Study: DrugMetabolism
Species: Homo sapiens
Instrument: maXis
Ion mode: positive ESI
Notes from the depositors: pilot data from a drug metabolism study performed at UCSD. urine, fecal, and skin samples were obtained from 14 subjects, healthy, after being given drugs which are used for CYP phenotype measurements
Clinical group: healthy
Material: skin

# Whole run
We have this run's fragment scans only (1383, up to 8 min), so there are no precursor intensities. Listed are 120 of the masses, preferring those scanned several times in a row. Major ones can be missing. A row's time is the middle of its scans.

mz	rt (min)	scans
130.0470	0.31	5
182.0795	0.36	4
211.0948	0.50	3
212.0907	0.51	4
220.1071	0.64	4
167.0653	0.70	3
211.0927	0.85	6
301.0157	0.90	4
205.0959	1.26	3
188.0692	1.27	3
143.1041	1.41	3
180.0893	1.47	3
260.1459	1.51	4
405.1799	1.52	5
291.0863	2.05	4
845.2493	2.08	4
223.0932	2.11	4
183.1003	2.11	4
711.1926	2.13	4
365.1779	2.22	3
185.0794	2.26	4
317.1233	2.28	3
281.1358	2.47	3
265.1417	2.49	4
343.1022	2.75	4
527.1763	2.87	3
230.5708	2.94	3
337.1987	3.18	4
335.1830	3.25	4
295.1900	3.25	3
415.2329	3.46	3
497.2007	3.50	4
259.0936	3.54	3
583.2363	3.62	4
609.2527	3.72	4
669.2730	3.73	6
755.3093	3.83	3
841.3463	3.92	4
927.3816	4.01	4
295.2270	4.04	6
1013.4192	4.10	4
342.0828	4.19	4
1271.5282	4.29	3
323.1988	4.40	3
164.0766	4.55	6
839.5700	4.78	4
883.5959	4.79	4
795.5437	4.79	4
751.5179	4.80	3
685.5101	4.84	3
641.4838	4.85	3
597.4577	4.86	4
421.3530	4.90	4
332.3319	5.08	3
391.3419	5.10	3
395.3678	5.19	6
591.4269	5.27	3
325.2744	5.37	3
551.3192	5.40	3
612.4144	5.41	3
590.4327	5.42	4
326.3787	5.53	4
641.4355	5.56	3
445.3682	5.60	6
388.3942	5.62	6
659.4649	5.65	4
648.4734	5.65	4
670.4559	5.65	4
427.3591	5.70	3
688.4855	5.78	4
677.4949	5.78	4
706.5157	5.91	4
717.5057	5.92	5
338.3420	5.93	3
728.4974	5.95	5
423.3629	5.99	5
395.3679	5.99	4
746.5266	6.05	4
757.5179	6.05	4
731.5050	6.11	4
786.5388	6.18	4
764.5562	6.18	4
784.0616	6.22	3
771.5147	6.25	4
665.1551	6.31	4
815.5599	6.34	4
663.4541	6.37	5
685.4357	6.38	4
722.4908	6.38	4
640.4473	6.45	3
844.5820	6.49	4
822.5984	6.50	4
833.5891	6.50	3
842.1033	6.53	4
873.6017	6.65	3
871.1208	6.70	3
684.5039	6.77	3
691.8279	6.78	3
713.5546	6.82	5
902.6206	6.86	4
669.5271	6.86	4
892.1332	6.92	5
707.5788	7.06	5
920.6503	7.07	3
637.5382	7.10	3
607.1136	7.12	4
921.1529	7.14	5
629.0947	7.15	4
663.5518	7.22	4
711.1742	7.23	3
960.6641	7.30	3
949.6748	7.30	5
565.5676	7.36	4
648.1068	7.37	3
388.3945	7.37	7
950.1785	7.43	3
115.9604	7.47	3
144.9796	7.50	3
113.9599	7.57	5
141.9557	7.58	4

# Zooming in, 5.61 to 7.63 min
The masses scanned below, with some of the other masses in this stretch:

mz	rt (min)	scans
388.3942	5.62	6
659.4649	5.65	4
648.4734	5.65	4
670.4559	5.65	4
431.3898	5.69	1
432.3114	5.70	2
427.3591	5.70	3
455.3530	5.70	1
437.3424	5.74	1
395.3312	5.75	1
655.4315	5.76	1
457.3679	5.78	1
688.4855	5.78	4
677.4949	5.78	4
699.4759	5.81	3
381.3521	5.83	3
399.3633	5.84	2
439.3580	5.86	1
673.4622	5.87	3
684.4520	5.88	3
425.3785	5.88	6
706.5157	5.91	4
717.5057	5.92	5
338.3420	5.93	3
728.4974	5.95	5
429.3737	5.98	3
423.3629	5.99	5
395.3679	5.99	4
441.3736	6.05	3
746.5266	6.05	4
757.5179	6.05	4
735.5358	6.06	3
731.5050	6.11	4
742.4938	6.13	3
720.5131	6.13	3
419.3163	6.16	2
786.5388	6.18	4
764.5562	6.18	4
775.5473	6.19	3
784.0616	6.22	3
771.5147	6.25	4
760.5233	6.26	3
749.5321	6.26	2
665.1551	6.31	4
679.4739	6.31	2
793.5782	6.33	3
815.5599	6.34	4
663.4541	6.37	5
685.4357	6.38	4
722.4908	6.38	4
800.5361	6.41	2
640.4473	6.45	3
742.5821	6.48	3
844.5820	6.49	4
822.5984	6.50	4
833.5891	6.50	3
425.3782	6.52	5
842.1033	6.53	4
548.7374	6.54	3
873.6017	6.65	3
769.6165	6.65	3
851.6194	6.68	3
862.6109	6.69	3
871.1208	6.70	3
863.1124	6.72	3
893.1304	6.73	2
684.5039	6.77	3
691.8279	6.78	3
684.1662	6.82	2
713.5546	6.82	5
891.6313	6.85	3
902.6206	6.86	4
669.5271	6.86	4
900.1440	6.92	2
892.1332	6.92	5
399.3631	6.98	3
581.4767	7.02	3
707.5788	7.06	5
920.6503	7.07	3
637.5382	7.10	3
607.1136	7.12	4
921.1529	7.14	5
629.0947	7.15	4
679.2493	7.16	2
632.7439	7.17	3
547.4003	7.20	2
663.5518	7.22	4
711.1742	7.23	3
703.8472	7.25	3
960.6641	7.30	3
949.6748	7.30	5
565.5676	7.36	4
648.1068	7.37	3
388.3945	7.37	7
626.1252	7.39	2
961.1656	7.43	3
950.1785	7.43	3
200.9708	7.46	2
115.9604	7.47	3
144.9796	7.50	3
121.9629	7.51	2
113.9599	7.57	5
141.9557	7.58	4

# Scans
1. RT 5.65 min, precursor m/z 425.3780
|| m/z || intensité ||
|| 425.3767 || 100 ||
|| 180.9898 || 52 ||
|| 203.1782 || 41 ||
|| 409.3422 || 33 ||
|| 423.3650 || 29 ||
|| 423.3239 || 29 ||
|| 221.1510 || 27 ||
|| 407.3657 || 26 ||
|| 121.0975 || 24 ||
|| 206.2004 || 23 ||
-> Best ion formula, uncertain: C30H49O+.

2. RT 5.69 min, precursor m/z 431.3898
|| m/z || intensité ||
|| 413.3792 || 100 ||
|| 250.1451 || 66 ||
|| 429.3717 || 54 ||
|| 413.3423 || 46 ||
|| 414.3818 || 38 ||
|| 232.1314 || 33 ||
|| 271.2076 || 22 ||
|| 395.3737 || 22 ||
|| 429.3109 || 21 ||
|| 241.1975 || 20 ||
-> Best ion formula, uncertain: C29H51O2+. A better scan would help confirm this.

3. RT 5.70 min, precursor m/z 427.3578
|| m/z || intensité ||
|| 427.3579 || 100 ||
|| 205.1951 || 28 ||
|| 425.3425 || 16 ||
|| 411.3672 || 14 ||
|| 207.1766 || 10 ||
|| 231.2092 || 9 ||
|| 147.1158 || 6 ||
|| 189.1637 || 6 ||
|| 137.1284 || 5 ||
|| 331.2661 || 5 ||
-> Best ion formula, uncertain: C29H47O2+.

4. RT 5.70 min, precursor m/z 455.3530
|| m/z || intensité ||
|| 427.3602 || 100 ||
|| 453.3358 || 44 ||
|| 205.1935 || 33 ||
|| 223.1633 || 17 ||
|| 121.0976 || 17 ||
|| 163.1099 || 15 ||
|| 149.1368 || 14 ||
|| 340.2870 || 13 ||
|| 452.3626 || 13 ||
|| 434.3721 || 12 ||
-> Best ion formula, uncertain: C30H47O3+.

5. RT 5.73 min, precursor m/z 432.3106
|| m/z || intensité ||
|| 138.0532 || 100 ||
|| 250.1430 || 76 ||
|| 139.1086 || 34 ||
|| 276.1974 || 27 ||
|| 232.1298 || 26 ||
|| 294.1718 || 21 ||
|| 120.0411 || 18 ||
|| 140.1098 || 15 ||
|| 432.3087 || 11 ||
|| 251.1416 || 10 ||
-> Best ion formula, uncertain: C26H42NO4+. A better scan would help confirm this.
Annotated peaks: m/z 432.3087 C26H42NO4+ precursor; m/z 294.1718 C16H24NO4+; m/z 276.1974 C17H26NO2+; m/z 250.1430 C14H20NO3+; m/z 232.1298 C14H18NO2+; m/z 138.0532 C7H8NO2+

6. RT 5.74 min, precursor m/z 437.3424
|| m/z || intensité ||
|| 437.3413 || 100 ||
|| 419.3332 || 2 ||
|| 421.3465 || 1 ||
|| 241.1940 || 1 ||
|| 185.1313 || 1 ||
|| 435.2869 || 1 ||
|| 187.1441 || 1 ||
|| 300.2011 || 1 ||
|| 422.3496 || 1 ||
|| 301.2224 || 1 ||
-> Best ion formula, uncertain: C30H45O2+. A better scan would help confirm this.

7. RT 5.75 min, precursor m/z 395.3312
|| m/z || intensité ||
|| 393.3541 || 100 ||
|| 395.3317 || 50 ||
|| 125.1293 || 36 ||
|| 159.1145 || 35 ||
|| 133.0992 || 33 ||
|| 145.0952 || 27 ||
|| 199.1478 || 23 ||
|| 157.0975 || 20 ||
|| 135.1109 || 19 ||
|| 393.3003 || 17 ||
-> Best ion formula, uncertain: C28H43O+.

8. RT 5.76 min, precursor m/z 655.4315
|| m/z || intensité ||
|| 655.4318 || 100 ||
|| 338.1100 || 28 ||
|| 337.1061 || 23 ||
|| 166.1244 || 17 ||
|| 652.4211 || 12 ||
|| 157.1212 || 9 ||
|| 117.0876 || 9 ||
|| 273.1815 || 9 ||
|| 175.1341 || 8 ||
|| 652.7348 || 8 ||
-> Best ion formula, uncertain: C36H65KNaO6+. Another ion of the same compound would help confirm this.

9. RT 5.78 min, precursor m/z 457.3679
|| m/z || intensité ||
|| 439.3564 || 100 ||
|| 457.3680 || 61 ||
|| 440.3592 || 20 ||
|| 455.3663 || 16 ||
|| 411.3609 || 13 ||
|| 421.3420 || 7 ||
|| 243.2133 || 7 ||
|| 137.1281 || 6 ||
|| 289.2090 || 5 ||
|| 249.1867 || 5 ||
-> C30H49O3+; most likely C30H48O3 as [M+H]+. No structure assigned.
Annotated peaks: m/z 439.3564 C30H47O2+ loss of H2O; m/z 421.3420 C30H45O+ loss of 2 H2O; m/z 411.3609 C29H47O+ loss of CH2O2

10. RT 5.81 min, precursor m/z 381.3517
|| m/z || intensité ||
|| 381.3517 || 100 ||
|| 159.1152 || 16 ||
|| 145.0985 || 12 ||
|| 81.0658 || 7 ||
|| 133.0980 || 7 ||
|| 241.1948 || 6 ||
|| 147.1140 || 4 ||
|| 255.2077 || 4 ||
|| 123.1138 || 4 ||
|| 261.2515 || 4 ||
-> Best ion formula, uncertain: C28H45+. A better scan would help confirm this.

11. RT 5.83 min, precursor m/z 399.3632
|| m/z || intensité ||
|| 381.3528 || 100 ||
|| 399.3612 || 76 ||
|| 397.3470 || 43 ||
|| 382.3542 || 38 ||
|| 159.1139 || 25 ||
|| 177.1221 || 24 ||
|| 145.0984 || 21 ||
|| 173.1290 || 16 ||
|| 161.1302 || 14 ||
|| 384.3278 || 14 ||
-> Best ion formula, uncertain: C28H47O+.

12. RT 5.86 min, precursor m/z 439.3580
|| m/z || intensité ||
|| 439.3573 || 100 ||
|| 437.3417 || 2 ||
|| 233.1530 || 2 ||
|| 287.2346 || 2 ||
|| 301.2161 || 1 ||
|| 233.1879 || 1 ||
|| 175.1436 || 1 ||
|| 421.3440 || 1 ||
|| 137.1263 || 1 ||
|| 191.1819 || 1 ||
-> Best ion formula, uncertain: C30H47O2+.
Annotated peaks: m/z 439.3573 C30H47O2+ precursor; m/z 421.3440 C30H45O+ loss of H2O; m/z 301.2161 C20H29O2+; m/z 287.2346 C20H31O+; m/z 233.1879 C16H25O+; m/z 233.1530 C15H21O2+

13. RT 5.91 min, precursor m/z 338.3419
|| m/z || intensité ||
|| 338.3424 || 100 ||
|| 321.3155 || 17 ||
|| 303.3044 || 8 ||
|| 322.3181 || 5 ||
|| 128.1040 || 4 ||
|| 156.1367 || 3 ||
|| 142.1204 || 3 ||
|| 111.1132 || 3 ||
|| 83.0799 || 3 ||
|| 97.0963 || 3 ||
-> C22H44NO+; most likely C22H43NO as [M+H]+. No structure assigned. A better scan would help confirm this.
Annotated peaks: m/z 338.3424 C22H44NO+ precursor; m/z 321.3155 C22H41O+ loss of NH3; m/z 303.3044 C22H39+ loss of H2O + NH3; m/z 156.1367 C9H18NO+; m/z 142.1204 C8H16NO+

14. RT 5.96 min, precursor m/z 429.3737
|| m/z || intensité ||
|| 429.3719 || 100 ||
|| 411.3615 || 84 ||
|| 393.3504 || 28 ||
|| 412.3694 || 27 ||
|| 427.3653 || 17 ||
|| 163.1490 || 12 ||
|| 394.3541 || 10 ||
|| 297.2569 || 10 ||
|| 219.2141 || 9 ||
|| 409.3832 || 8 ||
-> Best ion formula, uncertain: C29H49O2+.
Annotated peaks: m/z 411.3615 C29H47O+ loss of H2O; m/z 393.3504 C29H45+ loss of 2 H2O; m/z 297.2569 C22H33+; m/z 163.1490 C12H19+

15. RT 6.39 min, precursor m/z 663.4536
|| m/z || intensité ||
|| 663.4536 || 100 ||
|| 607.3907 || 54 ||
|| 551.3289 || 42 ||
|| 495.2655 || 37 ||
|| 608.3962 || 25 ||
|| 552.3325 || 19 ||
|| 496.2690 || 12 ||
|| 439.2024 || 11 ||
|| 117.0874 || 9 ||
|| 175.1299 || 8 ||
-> Tris(2,4-di-tert-butylphenyl)phosphate, C42H63O4P, [M+H]+, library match (level 2). SMILES c1(OP(=O)(Oc2ccc(C(C)(C)C)cc2C(C)(C)C)Oc2ccc(C(C)(C)C)cc2C(C)(C)C)ccc(C(C)(C)C)cc1C(C)(C)C.
Annotated peaks: m/z 663.4536 C42H64O4P+ precursor; m/z 607.3907 C38H56O4P+ loss of C4H8; m/z 551.3289 C34H48O4P+; m/z 495.2655 C30H40O4P+; m/z 439.2024 C26H32O4P+

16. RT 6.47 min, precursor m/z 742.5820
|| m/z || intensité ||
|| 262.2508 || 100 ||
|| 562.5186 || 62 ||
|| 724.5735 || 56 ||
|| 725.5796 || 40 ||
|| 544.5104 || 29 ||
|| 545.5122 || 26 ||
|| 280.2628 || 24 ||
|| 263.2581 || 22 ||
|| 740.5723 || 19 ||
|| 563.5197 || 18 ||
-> C42H80NO9+; most likely C42H79NO9 as [M+H]+. No structure assigned.
Annotated peaks: m/z 724.5735 C42H78NO8+ loss of H2O; m/z 562.5186 C36H68NO3+; m/z 545.5122 C33H69O5+; m/z 544.5104 C36H66NO2+; m/z 280.2628 C18H34NO+; m/z 262.2508 C18H32N+

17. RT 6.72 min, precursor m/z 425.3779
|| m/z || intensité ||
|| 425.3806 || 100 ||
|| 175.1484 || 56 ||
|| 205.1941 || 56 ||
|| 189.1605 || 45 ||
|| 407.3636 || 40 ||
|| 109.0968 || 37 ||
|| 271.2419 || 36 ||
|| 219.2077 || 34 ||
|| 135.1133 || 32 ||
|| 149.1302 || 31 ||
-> Composition C30H49O+; not identified further.

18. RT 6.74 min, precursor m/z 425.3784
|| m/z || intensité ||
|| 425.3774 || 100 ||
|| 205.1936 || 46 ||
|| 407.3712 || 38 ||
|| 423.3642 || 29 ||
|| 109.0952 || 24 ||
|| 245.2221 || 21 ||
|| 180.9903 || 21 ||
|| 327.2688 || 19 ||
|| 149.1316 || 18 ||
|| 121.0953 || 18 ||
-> Composition C30H49O+; not identified further.

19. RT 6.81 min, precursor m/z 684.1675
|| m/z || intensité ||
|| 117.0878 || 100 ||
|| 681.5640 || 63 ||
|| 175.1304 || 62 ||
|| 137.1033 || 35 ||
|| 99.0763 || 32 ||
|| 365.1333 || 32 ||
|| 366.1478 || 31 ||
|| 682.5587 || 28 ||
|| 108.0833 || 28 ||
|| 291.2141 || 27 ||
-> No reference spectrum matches. No formula scored well.

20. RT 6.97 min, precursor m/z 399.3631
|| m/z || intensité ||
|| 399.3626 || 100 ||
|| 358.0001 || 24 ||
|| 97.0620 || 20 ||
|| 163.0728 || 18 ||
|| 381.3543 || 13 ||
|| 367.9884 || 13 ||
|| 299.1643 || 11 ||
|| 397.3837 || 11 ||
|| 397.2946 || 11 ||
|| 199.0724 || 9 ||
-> Best ion formula, uncertain: C28H47O+. A better scan would help confirm this.

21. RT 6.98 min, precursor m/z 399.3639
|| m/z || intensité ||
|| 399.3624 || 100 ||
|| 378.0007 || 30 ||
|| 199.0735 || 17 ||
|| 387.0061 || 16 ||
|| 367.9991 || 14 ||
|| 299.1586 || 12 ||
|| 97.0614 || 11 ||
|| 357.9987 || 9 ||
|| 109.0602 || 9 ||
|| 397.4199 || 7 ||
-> Best ion formula, uncertain: C28H47O+. A better scan would help confirm this.

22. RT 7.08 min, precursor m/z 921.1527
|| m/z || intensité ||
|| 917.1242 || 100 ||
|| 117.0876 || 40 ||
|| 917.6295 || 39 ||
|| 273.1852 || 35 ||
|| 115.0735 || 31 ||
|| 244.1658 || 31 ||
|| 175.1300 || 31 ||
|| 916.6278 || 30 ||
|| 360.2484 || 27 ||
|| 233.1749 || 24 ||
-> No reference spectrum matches. No formula scored well.

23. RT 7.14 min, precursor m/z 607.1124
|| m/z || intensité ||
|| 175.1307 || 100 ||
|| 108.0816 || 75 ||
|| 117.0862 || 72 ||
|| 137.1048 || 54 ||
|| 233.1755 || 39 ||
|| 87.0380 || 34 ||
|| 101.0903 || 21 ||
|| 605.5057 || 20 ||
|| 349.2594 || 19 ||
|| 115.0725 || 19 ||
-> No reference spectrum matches. No formula scored well. Low-mass fragments fit 108.0816 C7H10N+.

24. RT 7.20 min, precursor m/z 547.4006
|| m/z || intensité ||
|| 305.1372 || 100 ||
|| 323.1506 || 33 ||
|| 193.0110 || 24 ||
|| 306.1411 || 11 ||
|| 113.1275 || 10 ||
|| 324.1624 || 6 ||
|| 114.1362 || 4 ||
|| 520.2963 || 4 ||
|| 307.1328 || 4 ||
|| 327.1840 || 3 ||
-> C33H55O6+; most likely C33H54O6 as [M+H]+. No structure assigned.
Annotated peaks: m/z 323.1506 C17H23O6+; m/z 305.1372 C17H21O5+; m/z 193.0110 C9H5O5+

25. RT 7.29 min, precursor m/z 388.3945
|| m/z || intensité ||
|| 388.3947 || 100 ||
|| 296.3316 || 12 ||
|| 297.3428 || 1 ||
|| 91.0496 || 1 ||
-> [M]+ of C27H50N; probably N-Benzyldimethylstearyl ammonium, CCCCCCCCCCCCCCCCCC[N+](C)(C)Cc1ccccc1 or a near isomer.
Structure candidates for C27H50N [M]+, most likely first: N-Benzyldimethylstearyl ammonium, CCCCCCCCCCCCCCCCCC[N+](C)(C)Cc1ccccc1 0.40; benzyl-dipropyl-tetradecylazanium, CCCCCCCCCCCCCC[N+](CCC)(CCC)Cc1ccccc1 0.04; something else 0.56
Annotated peaks: m/z 388.3947 C27H50N+ precursor; m/z 296.3316 C20H42N+ loss of C7H8

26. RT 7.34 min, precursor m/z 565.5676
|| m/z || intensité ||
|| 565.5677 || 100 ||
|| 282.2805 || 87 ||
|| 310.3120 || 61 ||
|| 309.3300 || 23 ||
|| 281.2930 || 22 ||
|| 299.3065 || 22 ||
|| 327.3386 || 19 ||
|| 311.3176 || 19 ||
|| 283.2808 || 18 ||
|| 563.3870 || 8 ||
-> [M+H]+ of C36H72N2O2; probably N-[2-(hexadecanoylamino)ethyl]octadecanamide, CCCCCCCCCCCCCCCCCC(=O)NCCNC(=O)CCCCCCCCCCCCCCC or a near isomer.
Annotated peaks: m/z 565.5677 C36H73N2O2+ precursor; m/z 327.3386 C20H43N2O+; m/z 310.3120 C20H40NO+; m/z 299.3065 C18H39N2O+; m/z 282.2805 C18H36NO+; m/z 281.2930 C18H37N2+

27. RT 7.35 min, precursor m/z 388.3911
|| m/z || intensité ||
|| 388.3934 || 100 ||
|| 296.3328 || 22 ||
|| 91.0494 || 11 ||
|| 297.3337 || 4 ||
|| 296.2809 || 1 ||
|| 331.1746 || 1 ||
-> Tentatively N-Benzyldimethylstearyl ammonium, CCCCCCCCCCCCCCCCCC[N+](C)(C)Cc1ccccc1 or a related isomer (C27H50N, [M]+).
Structure candidates for C27H50N [M]+, most likely first: N-Benzyldimethylstearyl ammonium, CCCCCCCCCCCCCCCCCC[N+](C)(C)Cc1ccccc1 0.23; something else 0.77
Annotated peaks: m/z 388.3934 C27H50N+ precursor; m/z 296.3328 C20H42N+ loss of C7H8

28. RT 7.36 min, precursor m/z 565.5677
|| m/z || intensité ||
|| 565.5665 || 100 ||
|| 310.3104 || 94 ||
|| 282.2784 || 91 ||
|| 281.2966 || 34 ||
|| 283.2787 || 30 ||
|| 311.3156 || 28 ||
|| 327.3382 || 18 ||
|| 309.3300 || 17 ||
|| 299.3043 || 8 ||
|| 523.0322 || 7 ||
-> [M+H]+ of C36H72N2O2; probably N-[2-(hexadecanoylamino)ethyl]octadecanamide, CCCCCCCCCCCCCCCCCC(=O)NCCNC(=O)CCCCCCCCCCCCCCC or a near isomer.
Annotated peaks: m/z 565.5665 C36H73N2O2+ precursor; m/z 327.3382 C20H43N2O+; m/z 310.3104 C20H40NO+; m/z 299.3043 C18H39N2O+; m/z 282.2784 C18H36NO+; m/z 281.2966 C18H37N2+

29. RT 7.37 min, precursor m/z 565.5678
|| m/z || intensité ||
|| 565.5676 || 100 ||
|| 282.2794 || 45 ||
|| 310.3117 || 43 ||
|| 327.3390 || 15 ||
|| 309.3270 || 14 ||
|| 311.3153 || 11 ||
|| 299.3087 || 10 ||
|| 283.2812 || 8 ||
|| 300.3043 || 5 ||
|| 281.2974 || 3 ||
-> [M+H]+ of C36H72N2O2; probably N-[2-(hexadecanoylamino)ethyl]octadecanamide, CCCCCCCCCCCCCCCCCC(=O)NCCNC(=O)CCCCCCCCCCCCCCC or a near isomer.
Annotated peaks: m/z 565.5676 C36H73N2O2+ precursor; m/z 327.3390 C20H43N2O+; m/z 310.3117 C20H40NO+; m/z 309.3270 C20H41N2+; m/z 282.2794 C18H36NO+

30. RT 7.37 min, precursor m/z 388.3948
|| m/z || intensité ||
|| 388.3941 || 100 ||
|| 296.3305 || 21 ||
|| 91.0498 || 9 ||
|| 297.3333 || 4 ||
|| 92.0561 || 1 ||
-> [M]+ of C27H50N; probably N-Benzyldimethylstearyl ammonium, CCCCCCCCCCCCCCCCCC[N+](C)(C)Cc1ccccc1 or a near isomer. A better scan would help confirm this.
Structure candidates for C27H50N [M]+, most likely first: N-Benzyldimethylstearyl ammonium, CCCCCCCCCCCCCCCCCC[N+](C)(C)Cc1ccccc1 0.31; benzyl-methyl-octyl-undecylazanium, CCCCCCCCCCC[N+](C)(CCCCCCCC)Cc1ccccc1 0.06; benzyl-dimethyl-octadecan-3-ylazanium, CCCCCCCCCCCCCCCC(CC)[N+](C)(C)Cc1ccccc1 0.03; benzyl-dimethyl-octadecan-2-ylazanium, CCCCCCCCCCCCCCCCC(C)[N+](C)(C)Cc1ccccc1 0.03; something else 0.57
Annotated peaks: m/z 388.3941 C27H50N+ precursor; m/z 296.3305 C20H42N+ loss of C7H8

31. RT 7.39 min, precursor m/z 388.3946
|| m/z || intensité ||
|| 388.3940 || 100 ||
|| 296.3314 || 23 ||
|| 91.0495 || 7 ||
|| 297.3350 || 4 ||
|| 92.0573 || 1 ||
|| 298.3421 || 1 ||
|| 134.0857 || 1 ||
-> [M]+ of C27H50N; probably N-Benzyldimethylstearyl ammonium, CCCCCCCCCCCCCCCCCC[N+](C)(C)Cc1ccccc1 or a near isomer. A better scan would help confirm this.
Structure candidates for C27H50N [M]+, most likely first: N-Benzyldimethylstearyl ammonium, CCCCCCCCCCCCCCCCCC[N+](C)(C)Cc1ccccc1 0.31; benzyl-methyl-octyl-undecylazanium, CCCCCCCCCCC[N+](C)(CCCCCCCC)Cc1ccccc1 0.06; benzyl-dimethyl-octadecan-3-ylazanium, CCCCCCCCCCCCCCCC(CC)[N+](C)(C)Cc1ccccc1 0.03; benzyl-dimethyl-octadecan-2-ylazanium, CCCCCCCCCCCCCCCCC(C)[N+](C)(C)Cc1ccccc1 0.03; something else 0.57
Annotated peaks: m/z 388.3940 C27H50N+ precursor; m/z 296.3314 C20H42N+ loss of C7H8

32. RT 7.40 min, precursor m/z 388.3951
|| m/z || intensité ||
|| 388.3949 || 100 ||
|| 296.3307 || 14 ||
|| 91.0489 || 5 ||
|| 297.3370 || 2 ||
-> [M]+ of C27H50N; probably N-Benzyldimethylstearyl ammonium, CCCCCCCCCCCCCCCCCC[N+](C)(C)Cc1ccccc1 or a near isomer. A better scan would help confirm this.
Structure candidates for C27H50N [M]+, most likely first: N-Benzyldimethylstearyl ammonium, CCCCCCCCCCCCCCCCCC[N+](C)(C)Cc1ccccc1 0.31; benzyl-methyl-octyl-undecylazanium, CCCCCCCCCCC[N+](C)(CCCCCCCC)Cc1ccccc1 0.06; benzyl-dimethyl-octadecan-3-ylazanium, CCCCCCCCCCCCCCCC(CC)[N+](C)(C)Cc1ccccc1 0.03; benzyl-dimethyl-octadecan-2-ylazanium, CCCCCCCCCCCCCCCCC(C)[N+](C)(C)Cc1ccccc1 0.03; something else 0.57
Annotated peaks: m/z 388.3949 C27H50N+ precursor; m/z 296.3307 C20H42N+ loss of C7H8

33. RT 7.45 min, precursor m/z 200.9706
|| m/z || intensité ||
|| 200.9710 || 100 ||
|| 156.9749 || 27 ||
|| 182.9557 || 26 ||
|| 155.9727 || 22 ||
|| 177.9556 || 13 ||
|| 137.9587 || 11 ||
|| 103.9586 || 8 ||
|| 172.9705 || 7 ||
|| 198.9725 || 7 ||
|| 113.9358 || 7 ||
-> Reads as inorganic or metal-containing ion. A better scan would help confirm this.

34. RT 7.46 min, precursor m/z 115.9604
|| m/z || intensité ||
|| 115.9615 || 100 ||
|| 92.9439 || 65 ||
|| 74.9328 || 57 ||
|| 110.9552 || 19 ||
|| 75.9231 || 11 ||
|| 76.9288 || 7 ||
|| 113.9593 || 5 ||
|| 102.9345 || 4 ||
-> Reads as inorganic or metal-containing ion.

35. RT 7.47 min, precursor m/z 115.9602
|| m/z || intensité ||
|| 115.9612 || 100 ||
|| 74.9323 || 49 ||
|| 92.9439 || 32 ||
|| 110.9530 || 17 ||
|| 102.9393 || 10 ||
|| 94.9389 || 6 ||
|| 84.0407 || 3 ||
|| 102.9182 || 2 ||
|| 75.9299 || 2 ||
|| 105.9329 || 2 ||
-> Reads as inorganic or metal-containing ion.

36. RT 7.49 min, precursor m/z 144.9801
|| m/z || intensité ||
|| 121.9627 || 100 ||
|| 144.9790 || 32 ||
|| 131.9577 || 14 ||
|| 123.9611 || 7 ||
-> Reads as inorganic or metal-containing ion.

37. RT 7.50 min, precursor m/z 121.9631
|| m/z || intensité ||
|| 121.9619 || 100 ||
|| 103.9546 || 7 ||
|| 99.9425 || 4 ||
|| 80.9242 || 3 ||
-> Reads as inorganic or metal-containing ion. A better scan would help confirm this.

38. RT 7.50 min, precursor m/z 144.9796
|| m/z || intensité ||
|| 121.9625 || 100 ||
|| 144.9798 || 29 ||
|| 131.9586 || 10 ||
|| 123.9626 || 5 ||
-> Reads as inorganic or metal-containing ion. A better scan would help confirm this.

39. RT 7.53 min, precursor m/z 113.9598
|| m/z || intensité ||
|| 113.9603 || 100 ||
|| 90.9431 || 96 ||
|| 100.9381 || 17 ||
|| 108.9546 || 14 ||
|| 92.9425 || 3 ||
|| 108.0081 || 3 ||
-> Reads as inorganic or metal-containing ion. A better scan would help confirm this.

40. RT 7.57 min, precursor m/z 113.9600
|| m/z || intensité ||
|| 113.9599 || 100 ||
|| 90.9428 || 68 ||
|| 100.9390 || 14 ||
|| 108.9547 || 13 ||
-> Reads as inorganic or metal-containing ion.

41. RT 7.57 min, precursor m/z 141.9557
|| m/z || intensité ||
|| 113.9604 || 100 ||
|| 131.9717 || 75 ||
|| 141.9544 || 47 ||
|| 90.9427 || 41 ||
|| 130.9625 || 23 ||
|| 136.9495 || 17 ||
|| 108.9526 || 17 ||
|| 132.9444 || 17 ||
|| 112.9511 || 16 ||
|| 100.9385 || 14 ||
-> Reads as inorganic or metal-containing ion.

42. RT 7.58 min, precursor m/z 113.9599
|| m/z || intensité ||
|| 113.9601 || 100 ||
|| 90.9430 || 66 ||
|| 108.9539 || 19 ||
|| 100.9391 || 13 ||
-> Reads as inorganic or metal-containing ion.

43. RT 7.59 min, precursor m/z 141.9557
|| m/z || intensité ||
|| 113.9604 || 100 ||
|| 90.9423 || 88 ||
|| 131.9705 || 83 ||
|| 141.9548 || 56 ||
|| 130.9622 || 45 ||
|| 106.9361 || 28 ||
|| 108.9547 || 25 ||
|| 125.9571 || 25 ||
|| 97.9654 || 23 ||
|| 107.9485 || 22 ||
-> Reads as inorganic or metal-containing ion.

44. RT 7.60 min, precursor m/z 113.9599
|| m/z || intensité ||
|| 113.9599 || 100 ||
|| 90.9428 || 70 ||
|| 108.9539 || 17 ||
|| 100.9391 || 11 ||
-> Reads as inorganic or metal-containing ion.

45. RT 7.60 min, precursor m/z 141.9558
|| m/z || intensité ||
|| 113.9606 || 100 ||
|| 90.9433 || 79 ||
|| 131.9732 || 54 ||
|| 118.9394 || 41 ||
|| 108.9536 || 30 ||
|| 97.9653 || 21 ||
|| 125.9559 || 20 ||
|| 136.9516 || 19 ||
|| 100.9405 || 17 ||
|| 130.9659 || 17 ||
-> Reads as inorganic or metal-containing ion.

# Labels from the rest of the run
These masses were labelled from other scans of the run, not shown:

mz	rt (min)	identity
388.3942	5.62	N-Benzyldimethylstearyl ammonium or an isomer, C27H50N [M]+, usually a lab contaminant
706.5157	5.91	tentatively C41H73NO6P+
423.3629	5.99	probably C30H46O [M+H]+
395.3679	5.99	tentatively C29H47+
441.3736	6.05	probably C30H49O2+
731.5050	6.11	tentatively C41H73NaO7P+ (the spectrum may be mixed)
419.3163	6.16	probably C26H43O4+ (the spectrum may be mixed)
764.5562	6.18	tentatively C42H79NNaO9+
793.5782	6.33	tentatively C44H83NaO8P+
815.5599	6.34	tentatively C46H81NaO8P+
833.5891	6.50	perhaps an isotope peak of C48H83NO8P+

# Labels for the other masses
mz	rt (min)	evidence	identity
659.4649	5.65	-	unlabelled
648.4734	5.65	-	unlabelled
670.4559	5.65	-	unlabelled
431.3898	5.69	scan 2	tentatively C29H51O2+
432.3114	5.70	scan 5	tentatively C26H42NO4+
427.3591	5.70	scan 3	tentatively C29H47O2+
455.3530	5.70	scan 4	tentatively C30H47O3+
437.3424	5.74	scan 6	tentatively C30H45O2+
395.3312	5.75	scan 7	tentatively C28H43O+
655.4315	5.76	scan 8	tentatively C36H65KNaO6+
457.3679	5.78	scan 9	probably C30H48O3 [M+H]+
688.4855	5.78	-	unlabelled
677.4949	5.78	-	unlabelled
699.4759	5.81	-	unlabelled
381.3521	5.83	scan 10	tentatively C28H45+
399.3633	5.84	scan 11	tentatively C28H47O+
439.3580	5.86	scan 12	tentatively C30H47O2+
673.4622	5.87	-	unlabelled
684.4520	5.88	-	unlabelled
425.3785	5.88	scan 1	tentatively C30H49O+
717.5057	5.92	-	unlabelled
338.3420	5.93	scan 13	probably C22H43NO [M+H]+
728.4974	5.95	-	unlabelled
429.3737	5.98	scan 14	tentatively C29H49O2+
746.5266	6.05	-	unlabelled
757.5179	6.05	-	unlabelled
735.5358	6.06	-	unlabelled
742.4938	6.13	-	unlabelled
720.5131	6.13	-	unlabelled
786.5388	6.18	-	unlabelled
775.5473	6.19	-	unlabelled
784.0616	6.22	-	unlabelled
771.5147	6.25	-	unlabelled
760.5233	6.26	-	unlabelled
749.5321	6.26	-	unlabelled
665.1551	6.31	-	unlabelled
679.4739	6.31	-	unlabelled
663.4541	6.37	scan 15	putatively Tris(2,4-di-tert-butylphenyl)phosphate, C42H63O4P [M+H]+, usually a lab contaminant
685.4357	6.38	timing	probably [M+Na]+ of the molecule that gives 663.4541 (putatively Tris(2,4-di-tert-butylphenyl)phosphate), usually a lab contaminant
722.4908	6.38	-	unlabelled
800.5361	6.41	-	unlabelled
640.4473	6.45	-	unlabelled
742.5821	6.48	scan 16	probably C42H79NO9 [M+H]+
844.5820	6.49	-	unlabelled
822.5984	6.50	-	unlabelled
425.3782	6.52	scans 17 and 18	probably C30H49O+
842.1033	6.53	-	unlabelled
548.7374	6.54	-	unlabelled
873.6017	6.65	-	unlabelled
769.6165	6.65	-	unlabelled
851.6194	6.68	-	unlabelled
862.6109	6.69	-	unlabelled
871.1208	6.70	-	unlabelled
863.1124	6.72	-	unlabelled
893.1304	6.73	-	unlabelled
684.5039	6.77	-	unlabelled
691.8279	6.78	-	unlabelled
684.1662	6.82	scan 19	unlabelled
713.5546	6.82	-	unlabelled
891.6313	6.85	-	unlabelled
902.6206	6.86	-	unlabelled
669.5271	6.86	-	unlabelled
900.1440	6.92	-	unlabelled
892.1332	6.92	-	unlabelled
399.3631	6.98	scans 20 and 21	tentatively C28H47O+
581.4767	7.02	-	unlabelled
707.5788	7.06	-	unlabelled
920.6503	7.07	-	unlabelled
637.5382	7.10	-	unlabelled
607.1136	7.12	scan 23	unlabelled
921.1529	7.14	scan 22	unlabelled
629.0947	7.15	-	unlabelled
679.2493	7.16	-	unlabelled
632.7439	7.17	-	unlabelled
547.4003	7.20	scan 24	probably C33H54O6 [M+H]+
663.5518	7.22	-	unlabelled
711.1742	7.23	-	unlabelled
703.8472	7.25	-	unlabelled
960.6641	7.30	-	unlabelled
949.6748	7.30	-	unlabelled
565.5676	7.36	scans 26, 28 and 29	likely N-[2-(hexadecanoylamino)ethyl]octadecanamide or an isomer, C36H72N2O2 [M+H]+, usually a lab contaminant
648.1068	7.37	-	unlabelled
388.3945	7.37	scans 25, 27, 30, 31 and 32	likely N-Benzyldimethylstearyl ammonium or an isomer, C27H50N [M]+, usually a lab contaminant
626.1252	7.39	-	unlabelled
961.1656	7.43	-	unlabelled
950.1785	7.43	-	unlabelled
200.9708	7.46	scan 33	probably an inorganic or metal-containing ion
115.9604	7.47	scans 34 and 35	probably an inorganic or metal-containing ion
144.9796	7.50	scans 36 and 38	probably an inorganic or metal-containing ion
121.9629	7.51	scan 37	probably an inorganic or metal-containing ion
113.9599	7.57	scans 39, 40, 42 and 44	probably an inorganic or metal-containing ion
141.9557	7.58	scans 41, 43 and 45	probably an inorganic or metal-containing ion

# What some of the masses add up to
- At 6.37 min, 2 masses probably come from one molecule, putatively Tris(2,4-di-tert-butylphenyl)phosphate (C42H63O4P), usually a lab contaminant: 663.4541 [M+H]+ and 685.4357 [M+Na]+.